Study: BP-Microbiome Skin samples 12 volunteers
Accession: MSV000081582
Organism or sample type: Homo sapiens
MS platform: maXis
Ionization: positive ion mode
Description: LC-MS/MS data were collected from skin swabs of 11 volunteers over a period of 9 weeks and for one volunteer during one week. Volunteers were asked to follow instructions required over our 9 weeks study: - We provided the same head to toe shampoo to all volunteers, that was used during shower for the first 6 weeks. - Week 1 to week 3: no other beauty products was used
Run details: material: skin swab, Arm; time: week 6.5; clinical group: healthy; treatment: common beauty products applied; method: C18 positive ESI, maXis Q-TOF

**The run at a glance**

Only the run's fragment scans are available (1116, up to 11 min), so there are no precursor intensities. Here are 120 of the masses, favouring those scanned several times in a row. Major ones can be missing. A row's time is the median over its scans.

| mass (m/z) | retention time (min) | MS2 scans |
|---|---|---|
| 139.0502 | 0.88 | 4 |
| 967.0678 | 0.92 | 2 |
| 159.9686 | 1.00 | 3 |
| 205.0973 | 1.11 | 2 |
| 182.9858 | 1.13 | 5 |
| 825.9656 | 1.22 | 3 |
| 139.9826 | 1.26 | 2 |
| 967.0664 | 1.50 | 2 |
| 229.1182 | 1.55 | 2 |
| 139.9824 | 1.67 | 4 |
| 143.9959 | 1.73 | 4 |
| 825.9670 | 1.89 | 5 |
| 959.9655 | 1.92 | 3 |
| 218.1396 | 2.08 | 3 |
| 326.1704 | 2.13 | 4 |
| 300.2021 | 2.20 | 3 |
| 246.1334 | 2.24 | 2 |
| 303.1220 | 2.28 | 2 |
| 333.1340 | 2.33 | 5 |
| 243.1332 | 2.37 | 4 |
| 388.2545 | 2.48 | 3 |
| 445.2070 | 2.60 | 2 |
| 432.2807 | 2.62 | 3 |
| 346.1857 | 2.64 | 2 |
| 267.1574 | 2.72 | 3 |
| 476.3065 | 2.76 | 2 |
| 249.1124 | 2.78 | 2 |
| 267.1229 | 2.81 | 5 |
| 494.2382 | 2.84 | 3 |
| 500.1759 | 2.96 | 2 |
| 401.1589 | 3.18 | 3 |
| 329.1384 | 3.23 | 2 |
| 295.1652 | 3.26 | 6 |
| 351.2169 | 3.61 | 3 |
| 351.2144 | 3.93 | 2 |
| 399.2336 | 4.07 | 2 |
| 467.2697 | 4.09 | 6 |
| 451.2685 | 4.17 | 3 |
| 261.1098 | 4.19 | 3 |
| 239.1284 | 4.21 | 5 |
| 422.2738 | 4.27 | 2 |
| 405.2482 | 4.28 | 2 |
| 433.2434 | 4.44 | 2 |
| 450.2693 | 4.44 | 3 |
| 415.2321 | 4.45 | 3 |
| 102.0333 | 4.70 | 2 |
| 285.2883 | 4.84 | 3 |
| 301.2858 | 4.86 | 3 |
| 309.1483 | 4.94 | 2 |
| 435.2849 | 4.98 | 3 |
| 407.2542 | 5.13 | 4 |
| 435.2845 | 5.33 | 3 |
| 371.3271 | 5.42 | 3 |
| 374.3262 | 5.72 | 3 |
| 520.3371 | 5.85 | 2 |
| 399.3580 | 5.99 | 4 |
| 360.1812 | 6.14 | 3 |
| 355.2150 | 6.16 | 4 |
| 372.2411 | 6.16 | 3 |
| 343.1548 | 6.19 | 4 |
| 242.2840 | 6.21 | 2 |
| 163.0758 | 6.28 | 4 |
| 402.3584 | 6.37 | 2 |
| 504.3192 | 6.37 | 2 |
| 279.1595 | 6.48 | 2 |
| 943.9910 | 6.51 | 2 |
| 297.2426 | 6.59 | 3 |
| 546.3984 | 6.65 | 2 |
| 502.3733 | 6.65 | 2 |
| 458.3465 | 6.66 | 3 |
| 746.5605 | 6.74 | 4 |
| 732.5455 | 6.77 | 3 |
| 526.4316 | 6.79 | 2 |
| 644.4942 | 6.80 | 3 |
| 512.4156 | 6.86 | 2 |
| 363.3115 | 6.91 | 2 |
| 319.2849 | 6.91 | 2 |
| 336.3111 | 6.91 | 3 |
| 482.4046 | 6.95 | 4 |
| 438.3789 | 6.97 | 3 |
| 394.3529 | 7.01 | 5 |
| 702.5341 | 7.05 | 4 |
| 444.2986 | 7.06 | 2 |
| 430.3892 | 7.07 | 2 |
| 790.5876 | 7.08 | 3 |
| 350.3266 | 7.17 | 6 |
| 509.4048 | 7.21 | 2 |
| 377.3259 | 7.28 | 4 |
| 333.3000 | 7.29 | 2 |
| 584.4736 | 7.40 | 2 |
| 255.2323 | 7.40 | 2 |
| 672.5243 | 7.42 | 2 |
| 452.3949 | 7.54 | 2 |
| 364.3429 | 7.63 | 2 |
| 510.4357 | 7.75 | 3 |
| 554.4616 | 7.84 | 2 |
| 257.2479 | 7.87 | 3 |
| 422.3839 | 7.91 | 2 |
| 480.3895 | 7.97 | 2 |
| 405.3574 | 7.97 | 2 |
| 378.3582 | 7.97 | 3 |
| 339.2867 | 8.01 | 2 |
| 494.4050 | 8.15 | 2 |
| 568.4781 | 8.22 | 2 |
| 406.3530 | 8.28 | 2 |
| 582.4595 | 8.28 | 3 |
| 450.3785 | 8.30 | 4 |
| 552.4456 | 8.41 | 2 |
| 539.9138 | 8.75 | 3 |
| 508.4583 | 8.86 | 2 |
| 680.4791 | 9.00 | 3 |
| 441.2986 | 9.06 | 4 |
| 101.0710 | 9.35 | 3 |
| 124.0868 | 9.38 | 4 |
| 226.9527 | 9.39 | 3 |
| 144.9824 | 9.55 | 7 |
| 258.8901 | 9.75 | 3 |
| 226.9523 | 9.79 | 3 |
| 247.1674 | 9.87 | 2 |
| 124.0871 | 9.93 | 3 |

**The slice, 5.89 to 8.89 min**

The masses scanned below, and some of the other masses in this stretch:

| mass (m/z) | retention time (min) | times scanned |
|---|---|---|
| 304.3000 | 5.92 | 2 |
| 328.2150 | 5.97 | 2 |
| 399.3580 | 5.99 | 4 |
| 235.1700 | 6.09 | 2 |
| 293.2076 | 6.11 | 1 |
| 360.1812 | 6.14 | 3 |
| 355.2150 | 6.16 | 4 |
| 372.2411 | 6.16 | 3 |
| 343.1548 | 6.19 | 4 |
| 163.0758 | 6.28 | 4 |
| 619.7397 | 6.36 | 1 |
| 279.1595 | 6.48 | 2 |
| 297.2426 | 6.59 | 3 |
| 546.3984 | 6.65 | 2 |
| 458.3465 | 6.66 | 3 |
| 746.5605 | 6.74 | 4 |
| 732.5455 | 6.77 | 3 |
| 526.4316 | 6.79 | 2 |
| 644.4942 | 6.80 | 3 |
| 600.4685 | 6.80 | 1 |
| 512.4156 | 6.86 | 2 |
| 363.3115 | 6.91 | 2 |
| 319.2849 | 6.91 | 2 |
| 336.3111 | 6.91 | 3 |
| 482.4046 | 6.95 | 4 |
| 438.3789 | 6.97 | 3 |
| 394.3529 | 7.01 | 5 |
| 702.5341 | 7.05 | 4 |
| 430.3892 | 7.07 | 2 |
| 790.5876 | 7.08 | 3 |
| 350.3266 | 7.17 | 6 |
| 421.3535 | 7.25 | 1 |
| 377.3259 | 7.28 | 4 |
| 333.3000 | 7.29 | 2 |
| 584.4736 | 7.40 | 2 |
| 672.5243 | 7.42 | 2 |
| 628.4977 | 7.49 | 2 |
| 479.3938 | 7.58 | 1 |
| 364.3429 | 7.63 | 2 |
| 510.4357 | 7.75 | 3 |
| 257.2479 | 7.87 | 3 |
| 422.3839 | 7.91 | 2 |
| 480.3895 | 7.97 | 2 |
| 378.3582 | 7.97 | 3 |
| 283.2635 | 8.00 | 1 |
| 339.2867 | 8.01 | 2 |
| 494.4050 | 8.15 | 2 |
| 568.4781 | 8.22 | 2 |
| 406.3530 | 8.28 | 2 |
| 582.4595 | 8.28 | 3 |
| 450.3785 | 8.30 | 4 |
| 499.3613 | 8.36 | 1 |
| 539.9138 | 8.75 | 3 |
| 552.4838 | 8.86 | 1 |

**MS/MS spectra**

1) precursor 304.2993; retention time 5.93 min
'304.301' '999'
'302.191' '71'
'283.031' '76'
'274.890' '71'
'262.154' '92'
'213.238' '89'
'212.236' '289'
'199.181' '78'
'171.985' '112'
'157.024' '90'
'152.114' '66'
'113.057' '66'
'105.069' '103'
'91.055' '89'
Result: Composition C21H38N+; not identified further.

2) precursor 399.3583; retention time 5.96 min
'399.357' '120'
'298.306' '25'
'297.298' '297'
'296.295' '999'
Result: [M+H]+ of C23H46N2O3; probably pendecamaine, CCCCCCCCCCCCCCCC(=O)NCCC[N+](C)(C)CC(=O)[O-] or a near isomer. This scan alone may not settle the call. Estimated probability 0.75.
Assigned peaks:
m/z 399.357 precursor
m/z 296.295 C19H38NO+

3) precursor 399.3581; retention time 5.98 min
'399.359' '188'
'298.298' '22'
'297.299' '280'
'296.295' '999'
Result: [M+H]+ of C23H46N2O3; probably pendecamaine, CCCCCCCCCCCCCCCC(=O)NCCC[N+](C)(C)CC(=O)[O-] or a near isomer. Estimated probability 0.80. Likely class: Carboxylic acids and derivatives.
Assigned peaks:
m/z 399.359 precursor
m/z 296.295 C19H38NO+

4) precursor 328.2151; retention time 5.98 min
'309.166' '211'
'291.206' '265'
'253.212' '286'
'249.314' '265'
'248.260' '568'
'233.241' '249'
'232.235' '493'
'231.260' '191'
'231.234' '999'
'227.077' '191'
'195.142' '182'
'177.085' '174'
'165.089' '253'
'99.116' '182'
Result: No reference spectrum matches. No formula scored well. Neutral losses: SO3 to 248.260. Fragments with one fitting formula: 99.116 C7H15+.

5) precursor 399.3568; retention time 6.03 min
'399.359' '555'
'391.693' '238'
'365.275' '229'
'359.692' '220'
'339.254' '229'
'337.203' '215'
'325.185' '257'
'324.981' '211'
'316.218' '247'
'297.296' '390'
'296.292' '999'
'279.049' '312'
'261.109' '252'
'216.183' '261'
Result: Tentative composition C23H47N2O3+. Some main peaks are unassigned, so the spectrum may be mixed.

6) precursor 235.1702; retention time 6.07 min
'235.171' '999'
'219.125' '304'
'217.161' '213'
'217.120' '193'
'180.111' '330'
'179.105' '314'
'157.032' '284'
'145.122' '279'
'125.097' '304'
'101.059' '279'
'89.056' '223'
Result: Tentative composition C15H23O2+. This scan alone may not settle the call.

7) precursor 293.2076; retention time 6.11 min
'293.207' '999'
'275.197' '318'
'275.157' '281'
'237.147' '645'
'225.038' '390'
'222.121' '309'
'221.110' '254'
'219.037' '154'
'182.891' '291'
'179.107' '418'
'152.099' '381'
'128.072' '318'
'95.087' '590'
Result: Tentative composition C16H30NaO3+. This ion alone may not settle the call.

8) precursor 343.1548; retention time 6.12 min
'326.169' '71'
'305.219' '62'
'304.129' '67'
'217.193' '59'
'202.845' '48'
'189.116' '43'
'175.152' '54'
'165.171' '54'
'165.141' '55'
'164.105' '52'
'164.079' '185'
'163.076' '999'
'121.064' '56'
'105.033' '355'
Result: [M+H]+ of C20H22O5, probably Di(propylene glycol) dibenzoate, CC(COCC(C)OC(=O)c1ccccc1)OC(=O)c1ccccc1. This scan alone may not settle the call. Estimated probability 0.74.
Structure candidates for C20H22O5 [M+H]+, most likely first:
Di(propylene glycol) dibenzoate, CC(COCC(C)OC(=O)c1ccccc1)OC(=O)c1ccccc1, p=0.74
2-(2-benzoyloxypropoxy)propyl benzoate, CC(COC(=O)c1ccccc1)OCC(C)OC(=O)c1ccccc1, p=0.03
none of these, p=0.23
Assigned peaks:
m/z 163.076 C10H11O2+ from *CC(C)OC(=O)c1ccccc1
m/z 121.064 C8H9O+
m/z 105.033 C7H5O+ benzoyl

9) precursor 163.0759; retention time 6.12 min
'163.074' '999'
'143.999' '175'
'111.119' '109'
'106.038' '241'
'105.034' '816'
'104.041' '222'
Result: C10H11O2+; most likely C10H10O2 as [M+H]+. No structure assigned. Estimated probability 0.84.
Structure candidates for C10H10O2 [M+H]+, most likely first:
Benzoylacetone, CC(=O)CC(=O)c1ccccc1, p=0.30
Allyl benzoate, C=CCOC(=O)c1ccccc1, p=0.11
1-(7-methoxycyclohepta-1,3,4,6-tetraen-1-yl)ethanone, COC1=CC=C=CC=C1C(C)=O, p=0.10
none of these, p=0.49
Assigned peaks:
m/z 163.074 precursor
m/z 105.034 C7H5O+ (C3H6O lost)

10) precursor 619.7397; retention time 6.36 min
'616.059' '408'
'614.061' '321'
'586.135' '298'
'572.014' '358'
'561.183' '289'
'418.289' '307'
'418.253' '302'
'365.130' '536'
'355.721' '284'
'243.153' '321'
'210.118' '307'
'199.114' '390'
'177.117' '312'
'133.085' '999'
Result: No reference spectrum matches. No formula scored well.

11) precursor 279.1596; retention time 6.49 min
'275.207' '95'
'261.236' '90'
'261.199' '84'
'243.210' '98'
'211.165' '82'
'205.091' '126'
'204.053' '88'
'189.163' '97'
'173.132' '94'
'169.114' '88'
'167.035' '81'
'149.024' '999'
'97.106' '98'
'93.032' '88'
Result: C16H23O4+; most likely C16H22O4 as [M+H]+. No structure assigned. Estimated probability 0.90. Likely class: Benzene and substituted derivatives.
Structure candidates for C16H22O4 [M+H]+, most likely first:
Diisobutyl phthalate, CC(C)COC(=O)c1ccccc1C(=O)OCC(C)C, p=0.05
Dibutyl phthalate, CCCCOC(=O)c1ccccc1C(=O)OCCCC, p=0.04
Octyl hydrogen phthalate, CCCCCCCCOC(=O)c1ccccc1C(=O)O, p=0.04
2-(2-methylheptoxycarbonyl)benzoic acid, CCCCCC(C)COC(=O)c1ccccc1C(=O)O, p=0.03
none of these, p=0.84
Assigned peaks:
m/z 189.163 C14H21+ (C2H2O4 lost)
m/z 173.132 C13H17+
m/z 167.035 C8H7O4+
m/z 149.024 C8H5O3+

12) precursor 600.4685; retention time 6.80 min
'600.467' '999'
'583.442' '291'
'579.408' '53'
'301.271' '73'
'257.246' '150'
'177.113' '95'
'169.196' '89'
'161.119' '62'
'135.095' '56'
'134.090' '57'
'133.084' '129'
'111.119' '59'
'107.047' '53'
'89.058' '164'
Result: Composition C30H66NO10+; not identified further. Estimated probability 1.00.
Assigned peaks:
m/z 583.442 C30H63O10+ (NH3 lost)
m/z 301.271 C18H37O3+
m/z 257.246 C16H33O2+
m/z 177.113 C8H17O4+
m/z 169.196 C12H25+
m/z 89.058 C4H9O2+

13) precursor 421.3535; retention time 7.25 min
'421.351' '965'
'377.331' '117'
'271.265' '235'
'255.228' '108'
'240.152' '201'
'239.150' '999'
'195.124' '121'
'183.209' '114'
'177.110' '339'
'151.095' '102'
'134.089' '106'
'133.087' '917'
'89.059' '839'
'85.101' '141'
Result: Composition C23H49O6+; not identified further. Estimated probability 0.99. Likely class: Organooxygen compounds.
Assigned peaks:
m/z 421.351 precursor
m/z 239.150 C10H23O6+
m/z 195.124 C8H19O5+
m/z 183.209 C13H27+
m/z 151.095 C6H15O4+
m/z 85.101 C6H13+

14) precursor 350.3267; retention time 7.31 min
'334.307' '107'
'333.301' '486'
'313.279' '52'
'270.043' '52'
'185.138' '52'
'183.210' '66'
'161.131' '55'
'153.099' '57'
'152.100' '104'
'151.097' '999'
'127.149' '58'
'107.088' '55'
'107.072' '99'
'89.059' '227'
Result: C19H44NO4+; most likely C19H40O4 as [M+NH4]+. No structure assigned. Estimated probability 0.93. Likely class: Organooxygen compounds.
Structure candidates for C19H40O4 [M+NH4]+, most likely first:
2-[2-(2-tridecoxyethoxy)ethoxy]ethanol, CCCCCCCCCCCCCOCCOCCOCCO, p=0.50
none of these, p=0.50
Assigned peaks:
m/z 333.301 C19H41O4+ (NH3 lost)
m/z 183.210 C13H27+
m/z 161.131 C12H17+
m/z 151.097 C6H15O4+
m/z 127.149 C9H19+

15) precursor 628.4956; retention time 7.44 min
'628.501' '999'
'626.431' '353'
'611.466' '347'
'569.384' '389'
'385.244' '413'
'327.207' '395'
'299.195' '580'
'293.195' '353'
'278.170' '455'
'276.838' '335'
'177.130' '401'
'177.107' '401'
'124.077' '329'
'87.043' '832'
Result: Tentative composition C32H70NO10+. This scan alone may not settle the call.

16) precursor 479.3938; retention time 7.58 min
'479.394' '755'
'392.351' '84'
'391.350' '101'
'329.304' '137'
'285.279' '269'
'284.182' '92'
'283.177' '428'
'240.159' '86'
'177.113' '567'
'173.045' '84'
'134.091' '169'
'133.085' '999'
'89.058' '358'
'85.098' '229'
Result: C26H55O7+; most likely C26H54O7 as [M+H]+. No structure assigned. Estimated probability 0.94. Likely class: Organooxygen compounds.
Structure candidates for C26H54O7 [M+H]+, most likely first:
3,6,9,12,15,18-Hexaoxadotriacontan-1-ol, CCCCCCCCCCCCCCOCCOCCOCCOCCOCCOCCO, p=0.47
none of these, p=0.53
Assigned peaks:
m/z 479.394 precursor
m/z 329.304 C20H41O3+
m/z 285.279 C18H37O2+
m/z 283.177 C12H27O7+

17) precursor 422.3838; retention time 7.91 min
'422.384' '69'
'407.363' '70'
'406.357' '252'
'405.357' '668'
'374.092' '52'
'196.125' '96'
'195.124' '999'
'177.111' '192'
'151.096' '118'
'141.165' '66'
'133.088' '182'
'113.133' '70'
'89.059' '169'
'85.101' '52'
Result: C23H52NO5+; most likely C23H48O5 as [M+NH4]+. No structure assigned. Estimated probability 0.94. Likely class: Organooxygen compounds.
Structure candidates for C23H48O5 [M+NH4]+, most likely first:
2-[2-[2-(2-pentadecoxyethoxy)ethoxy]ethoxy]ethanol, CCCCCCCCCCCCCCCOCCOCCOCCOCCO, p=0.46
CC(C)CCCC(C)CCCC(C)CCOCCOCCOCCOCCO, p=0.03
none of these, p=0.51
Assigned peaks:
m/z 422.384 precursor
m/z 405.357 C23H49O5+ (NH3 lost)
m/z 195.124 C8H19O5+
m/z 151.096 C6H15O4+
m/z 141.165 C10H21+
m/z 113.133 C8H17+
m/z 85.101 C6H13+

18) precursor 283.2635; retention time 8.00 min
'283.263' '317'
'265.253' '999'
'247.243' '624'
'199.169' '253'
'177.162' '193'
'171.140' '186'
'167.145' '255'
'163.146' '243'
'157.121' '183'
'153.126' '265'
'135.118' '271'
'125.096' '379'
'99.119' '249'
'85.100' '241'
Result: C18H35O2+; most likely C18H34O2 as [M+H]+. No structure assigned. Estimated probability 0.93.
Assigned peaks:
m/z 283.263 precursor
m/z 265.253 C18H33O+ (H2O lost)
m/z 247.243 C18H31+ (2 H2O lost)
m/z 199.169 C12H23O2+ (C6H12 lost)
m/z 157.121 C9H17O2+
m/z 153.126 C10H17O+
m/z 125.096 C8H13O+
m/z 85.100 C6H13+

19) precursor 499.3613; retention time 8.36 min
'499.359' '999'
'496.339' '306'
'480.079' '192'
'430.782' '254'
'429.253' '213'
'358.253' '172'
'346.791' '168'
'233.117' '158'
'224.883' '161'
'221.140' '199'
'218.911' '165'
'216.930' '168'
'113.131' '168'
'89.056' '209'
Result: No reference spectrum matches. No formula scored well. Fragments with one fitting formula: 113.131 C8H17+.

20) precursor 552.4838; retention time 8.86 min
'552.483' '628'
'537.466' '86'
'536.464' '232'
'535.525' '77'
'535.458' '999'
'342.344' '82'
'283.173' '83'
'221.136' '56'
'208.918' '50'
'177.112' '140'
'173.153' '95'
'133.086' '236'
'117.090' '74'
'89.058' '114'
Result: C30H66NO7+; most likely C30H62O7 as [M+NH4]+. No structure assigned. Estimated probability 0.92. Likely class: Organooxygen compounds.
Structure candidates for C30H62O7 [M+NH4]+, most likely first:
CCCCCCCCCCCCCCCCCCOCCOCCOCCOCCOCCOCCO, p=0.49
none of these, p=0.51
Assigned peaks:
m/z 552.483 precursor
m/z 535.458 C30H63O7+ (NH3 lost)
m/z 283.173 C12H27O7+
m/z 173.153 C10H21O2+
m/z 117.090 C6H13O2+

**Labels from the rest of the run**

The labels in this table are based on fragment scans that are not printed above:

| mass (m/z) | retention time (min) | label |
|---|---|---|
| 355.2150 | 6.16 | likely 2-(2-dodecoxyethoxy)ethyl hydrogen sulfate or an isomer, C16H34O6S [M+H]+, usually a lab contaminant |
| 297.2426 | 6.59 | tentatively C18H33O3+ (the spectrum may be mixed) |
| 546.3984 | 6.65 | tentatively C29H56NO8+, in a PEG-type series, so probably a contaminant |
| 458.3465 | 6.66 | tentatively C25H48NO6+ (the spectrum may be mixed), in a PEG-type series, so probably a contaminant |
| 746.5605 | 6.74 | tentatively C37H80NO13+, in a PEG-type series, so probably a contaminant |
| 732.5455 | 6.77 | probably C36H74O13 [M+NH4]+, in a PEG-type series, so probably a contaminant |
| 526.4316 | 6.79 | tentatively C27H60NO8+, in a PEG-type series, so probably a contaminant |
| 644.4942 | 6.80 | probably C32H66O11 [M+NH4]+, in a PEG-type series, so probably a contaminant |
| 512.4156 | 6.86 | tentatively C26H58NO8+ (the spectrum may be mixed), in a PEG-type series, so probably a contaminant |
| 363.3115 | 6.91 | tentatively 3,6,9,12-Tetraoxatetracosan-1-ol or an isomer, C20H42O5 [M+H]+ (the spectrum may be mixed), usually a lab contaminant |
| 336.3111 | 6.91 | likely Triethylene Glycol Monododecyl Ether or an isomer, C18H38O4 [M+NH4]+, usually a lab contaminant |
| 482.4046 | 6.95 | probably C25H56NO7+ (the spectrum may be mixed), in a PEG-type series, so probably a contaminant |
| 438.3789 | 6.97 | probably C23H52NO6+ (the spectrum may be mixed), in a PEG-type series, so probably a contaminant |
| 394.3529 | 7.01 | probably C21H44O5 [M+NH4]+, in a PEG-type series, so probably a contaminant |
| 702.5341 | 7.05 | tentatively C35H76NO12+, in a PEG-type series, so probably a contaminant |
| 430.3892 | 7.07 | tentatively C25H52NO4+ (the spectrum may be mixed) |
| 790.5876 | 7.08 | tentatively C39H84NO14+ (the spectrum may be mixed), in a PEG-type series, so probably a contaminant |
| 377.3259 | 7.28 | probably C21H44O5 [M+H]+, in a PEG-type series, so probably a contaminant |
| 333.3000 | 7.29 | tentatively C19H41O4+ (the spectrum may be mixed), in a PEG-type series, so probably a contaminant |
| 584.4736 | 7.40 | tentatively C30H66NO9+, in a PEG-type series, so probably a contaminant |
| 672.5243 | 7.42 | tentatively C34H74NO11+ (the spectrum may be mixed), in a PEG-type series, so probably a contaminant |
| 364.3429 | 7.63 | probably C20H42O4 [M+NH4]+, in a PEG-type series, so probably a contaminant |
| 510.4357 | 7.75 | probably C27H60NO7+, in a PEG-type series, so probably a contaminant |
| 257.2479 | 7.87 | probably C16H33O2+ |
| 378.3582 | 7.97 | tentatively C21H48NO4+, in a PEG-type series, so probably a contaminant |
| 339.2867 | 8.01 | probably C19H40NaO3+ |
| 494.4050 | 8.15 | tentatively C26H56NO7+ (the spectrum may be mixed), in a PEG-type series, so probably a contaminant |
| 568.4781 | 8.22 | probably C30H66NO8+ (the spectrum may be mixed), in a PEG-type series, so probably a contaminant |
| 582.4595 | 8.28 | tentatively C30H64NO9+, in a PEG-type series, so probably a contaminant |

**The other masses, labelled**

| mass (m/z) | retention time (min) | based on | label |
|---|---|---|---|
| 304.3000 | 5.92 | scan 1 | probably C21H38N+ |
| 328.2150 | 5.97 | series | probably a PEG-type polymer or detergent, one of a series with steps of C2H4O |
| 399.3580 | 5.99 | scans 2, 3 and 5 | likely pendecamaine or an isomer, C23H46N2O3 [M+H]+, usually a lab contaminant |
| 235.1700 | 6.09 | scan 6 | tentatively C15H23O2+ |
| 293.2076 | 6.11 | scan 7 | tentatively C16H30NaO3+ |
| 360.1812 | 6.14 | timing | probably [M+NH4]+ of the molecule that gives 343.1548 (likely Di(propylene glycol) dibenzoate), usually a lab contaminant |
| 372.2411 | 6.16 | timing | probably [M+NH4]+ of the molecule that gives 355.2150 (likely 2-(2-dodecoxyethoxy)ethyl hydrogen sulfate or an isomer), usually a lab contaminant |
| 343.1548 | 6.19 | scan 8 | likely Di(propylene glycol) dibenzoate, C20H22O5 [M+H]+, usually a lab contaminant |
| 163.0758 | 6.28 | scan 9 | probably C10H10O2 [M+H]+ |
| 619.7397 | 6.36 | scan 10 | unlabelled |
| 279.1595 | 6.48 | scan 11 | probably C16H22O4 [M+H]+ |
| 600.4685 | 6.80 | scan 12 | C30H66NO10+, in a PEG-type series, so probably a contaminant |
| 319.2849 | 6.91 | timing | probably [M+H]+ of the molecule that gives 336.3111 (likely Triethylene Glycol Monododecyl Ether or an isomer), usually a lab contaminant |
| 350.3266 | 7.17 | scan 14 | probably C19H40O4 [M+NH4]+, in a PEG-type series, so probably a contaminant |
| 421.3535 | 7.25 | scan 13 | C23H49O6+, in a PEG-type series, so probably a contaminant |
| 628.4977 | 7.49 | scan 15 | tentatively C32H70NO10+, in a PEG-type series, so probably a contaminant |
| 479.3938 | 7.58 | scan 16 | probably C26H54O7 [M+H]+ |
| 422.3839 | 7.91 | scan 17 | probably C23H48O5 [M+NH4]+, in a PEG-type series, so probably a contaminant |
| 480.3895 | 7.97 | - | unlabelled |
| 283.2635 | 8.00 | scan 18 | probably C18H34O2 [M+H]+ |
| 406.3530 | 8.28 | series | probably a PEG-type polymer or detergent, one of a series with steps of C2H4O |
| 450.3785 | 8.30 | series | probably a PEG-type polymer or detergent, one of a series with steps of C2H4O |
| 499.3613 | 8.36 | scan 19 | unlabelled |
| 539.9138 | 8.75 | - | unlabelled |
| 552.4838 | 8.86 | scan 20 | probably C30H62O7 [M+NH4]+ |

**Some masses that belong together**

- At 6.16 min, 2 masses probably come from one molecule, likely 2-(2-dodecoxyethoxy)ethyl hydrogen sulfate or an isomer (C16H34O6S), usually a lab contaminant: 355.2150 [M+H]+ and 372.2411 [M+NH4]+.
- At 6.19 min, 2 masses probably come from one molecule, likely Di(propylene glycol) dibenzoate (C20H22O5), usually a lab contaminant: 343.1548 [M+H]+ and 360.1812 [M+NH4]+.
- At 6.91 min, 2 masses probably come from one molecule, likely Triethylene Glycol Monododecyl Ether or an isomer (C18H38O4), usually a lab contaminant: 336.3111 [M+NH4]+ and 319.2849 [M+H]+.